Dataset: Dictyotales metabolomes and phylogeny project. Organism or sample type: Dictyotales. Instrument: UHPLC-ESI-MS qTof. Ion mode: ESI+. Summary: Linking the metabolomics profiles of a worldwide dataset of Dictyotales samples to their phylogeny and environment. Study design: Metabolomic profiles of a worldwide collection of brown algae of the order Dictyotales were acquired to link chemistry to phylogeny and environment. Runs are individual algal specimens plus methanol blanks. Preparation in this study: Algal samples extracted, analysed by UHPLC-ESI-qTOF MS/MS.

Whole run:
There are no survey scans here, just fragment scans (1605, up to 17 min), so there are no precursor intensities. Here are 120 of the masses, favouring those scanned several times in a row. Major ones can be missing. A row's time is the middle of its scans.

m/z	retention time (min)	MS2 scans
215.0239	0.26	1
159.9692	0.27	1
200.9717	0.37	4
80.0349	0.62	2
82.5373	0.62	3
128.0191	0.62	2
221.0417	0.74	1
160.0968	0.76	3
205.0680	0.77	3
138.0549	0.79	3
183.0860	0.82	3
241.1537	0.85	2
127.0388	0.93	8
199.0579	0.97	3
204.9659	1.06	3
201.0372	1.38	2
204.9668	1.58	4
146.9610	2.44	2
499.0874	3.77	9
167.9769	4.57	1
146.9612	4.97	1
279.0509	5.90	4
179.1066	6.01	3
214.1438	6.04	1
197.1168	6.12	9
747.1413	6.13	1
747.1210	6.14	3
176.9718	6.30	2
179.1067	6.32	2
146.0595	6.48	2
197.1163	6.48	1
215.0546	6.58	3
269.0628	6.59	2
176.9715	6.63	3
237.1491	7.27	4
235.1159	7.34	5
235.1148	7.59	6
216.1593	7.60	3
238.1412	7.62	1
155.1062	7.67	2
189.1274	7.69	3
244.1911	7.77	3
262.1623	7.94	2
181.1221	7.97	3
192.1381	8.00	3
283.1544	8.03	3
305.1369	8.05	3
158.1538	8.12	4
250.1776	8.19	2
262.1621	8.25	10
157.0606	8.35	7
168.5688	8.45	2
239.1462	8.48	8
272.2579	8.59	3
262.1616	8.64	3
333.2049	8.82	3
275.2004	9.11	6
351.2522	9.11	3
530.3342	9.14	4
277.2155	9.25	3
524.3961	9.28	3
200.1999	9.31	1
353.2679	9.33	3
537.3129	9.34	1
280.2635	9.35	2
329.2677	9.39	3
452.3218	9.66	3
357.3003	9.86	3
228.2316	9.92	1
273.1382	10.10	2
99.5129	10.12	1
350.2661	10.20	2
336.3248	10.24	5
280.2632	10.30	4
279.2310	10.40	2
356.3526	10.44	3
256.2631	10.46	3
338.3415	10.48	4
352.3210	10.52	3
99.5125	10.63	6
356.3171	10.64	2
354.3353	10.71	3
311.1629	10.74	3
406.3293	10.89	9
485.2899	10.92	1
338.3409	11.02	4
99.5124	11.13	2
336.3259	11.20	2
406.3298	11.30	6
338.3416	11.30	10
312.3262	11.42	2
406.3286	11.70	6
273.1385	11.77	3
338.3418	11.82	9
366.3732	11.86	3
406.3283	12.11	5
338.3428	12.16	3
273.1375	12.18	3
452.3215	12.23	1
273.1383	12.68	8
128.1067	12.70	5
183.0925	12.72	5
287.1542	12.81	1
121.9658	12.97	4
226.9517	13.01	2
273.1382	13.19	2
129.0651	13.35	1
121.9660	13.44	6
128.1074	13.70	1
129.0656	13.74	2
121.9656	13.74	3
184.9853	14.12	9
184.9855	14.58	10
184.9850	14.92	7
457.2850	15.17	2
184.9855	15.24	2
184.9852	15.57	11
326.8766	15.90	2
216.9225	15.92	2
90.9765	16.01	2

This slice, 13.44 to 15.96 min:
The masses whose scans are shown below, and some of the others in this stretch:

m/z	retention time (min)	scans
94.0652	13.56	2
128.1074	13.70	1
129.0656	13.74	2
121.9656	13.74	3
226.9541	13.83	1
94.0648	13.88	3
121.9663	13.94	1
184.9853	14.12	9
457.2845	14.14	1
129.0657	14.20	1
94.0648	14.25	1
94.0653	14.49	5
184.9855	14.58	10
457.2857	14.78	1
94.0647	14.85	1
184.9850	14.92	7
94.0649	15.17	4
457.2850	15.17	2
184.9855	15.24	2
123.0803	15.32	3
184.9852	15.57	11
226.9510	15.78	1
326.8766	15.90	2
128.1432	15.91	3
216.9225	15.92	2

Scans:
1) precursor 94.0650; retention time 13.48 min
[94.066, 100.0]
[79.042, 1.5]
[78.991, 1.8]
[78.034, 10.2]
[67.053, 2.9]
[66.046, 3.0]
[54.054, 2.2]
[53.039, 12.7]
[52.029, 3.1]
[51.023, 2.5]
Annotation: The ion is C6H8N+. Confidence 1.00.

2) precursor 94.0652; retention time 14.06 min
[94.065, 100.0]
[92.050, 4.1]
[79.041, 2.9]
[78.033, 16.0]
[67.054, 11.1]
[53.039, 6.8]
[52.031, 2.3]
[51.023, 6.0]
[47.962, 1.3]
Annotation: The ion is C6H8N+. Confidence 1.00.

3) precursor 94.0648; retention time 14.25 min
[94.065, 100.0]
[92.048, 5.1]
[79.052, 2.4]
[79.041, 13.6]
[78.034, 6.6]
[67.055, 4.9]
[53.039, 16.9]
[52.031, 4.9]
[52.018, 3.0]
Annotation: The ion is C6H8N+. Confidence 1.00.

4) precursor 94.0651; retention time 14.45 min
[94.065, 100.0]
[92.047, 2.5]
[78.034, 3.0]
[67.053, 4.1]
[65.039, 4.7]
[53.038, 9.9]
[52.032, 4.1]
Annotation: The ion is C6H8N+. Confidence 1.00.

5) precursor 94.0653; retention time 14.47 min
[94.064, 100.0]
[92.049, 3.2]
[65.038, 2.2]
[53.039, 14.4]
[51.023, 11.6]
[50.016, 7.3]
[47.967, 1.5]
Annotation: The ion is C6H8N+. Confidence 1.00.

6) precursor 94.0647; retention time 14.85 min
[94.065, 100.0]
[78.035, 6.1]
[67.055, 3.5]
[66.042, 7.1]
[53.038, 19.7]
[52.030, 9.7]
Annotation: The ion is C6H8N+. Confidence 1.00. Class: Pyridines and derivatives.

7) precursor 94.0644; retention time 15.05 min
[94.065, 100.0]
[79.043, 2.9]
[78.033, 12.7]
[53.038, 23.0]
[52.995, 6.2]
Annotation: The ion is C6H8N+. Confidence 1.00.

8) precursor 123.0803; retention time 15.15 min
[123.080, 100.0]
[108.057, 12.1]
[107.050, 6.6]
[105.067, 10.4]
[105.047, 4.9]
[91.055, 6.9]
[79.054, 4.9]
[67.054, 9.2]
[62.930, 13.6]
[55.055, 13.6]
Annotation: Likely formula C8H10O ([M+H]+, ion C8H11O+). Confidence 0.95.
Candidates for C8H10O [M+H]+, with the chance of each: 2,6-Xylenol, Cc1cccc(C)c1O 0.22; 2,3-dimethylphenol, Cc1cccc(O)c1C 0.11; 2,4-dimethylphenol, Cc1ccc(O)c(C)c1 0.06; 2,5-dimethylphenol, Cc1ccc(C)c(O)c1 0.06; 3,4-Xylenol, Cc1ccc(O)cc1C 0.06; other 0.49

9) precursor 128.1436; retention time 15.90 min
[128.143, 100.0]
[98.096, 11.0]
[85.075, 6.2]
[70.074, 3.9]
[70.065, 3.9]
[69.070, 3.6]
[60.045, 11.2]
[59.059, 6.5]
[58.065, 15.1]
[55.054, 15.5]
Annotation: Likely formula C8H17N ([M+H]+, ion C8H18N+). Confidence 0.94.

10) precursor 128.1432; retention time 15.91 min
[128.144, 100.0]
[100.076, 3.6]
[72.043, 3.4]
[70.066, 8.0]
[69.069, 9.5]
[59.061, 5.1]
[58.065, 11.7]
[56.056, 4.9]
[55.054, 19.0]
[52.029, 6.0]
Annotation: Likely formula C8H17N ([M+H]+, ion C8H18N+). Confidence 0.92.

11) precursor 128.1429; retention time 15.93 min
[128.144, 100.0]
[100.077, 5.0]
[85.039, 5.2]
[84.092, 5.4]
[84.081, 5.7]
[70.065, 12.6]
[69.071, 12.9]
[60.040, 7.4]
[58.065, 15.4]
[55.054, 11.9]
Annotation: Likely formula C8H17N ([M+H]+, ion C8H18N+). Confidence 0.93.

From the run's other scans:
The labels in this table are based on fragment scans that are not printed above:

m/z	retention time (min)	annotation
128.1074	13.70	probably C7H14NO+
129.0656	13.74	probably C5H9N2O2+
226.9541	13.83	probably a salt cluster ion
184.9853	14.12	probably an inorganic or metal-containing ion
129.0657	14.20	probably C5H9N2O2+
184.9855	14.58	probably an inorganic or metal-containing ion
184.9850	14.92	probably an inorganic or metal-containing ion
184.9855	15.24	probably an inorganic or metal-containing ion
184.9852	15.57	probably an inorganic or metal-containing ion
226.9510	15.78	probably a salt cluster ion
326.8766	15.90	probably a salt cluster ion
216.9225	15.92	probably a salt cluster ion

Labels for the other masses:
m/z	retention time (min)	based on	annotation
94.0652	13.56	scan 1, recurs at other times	C6H8N+ (perhaps background, or a peak's tail)
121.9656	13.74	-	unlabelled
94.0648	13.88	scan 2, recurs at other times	C6H8N+ (perhaps background, or a peak's tail)
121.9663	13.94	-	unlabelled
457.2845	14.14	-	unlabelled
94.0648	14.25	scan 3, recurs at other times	C6H8N+ (perhaps background, or a peak's tail)
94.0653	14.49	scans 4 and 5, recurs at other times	C6H8N+ (perhaps background, or a peak's tail)
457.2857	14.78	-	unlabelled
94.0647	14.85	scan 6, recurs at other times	C6H8N+ (perhaps background, or a peak's tail)
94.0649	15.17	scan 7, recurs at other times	C6H8N+ (perhaps background, or a peak's tail)
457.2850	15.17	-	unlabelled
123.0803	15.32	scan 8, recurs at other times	probably C8H10O [M+H]+ (perhaps background, or a peak's tail)
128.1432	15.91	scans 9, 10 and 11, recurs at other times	probably C8H17N [M+H]+ (perhaps background, or a peak's tail)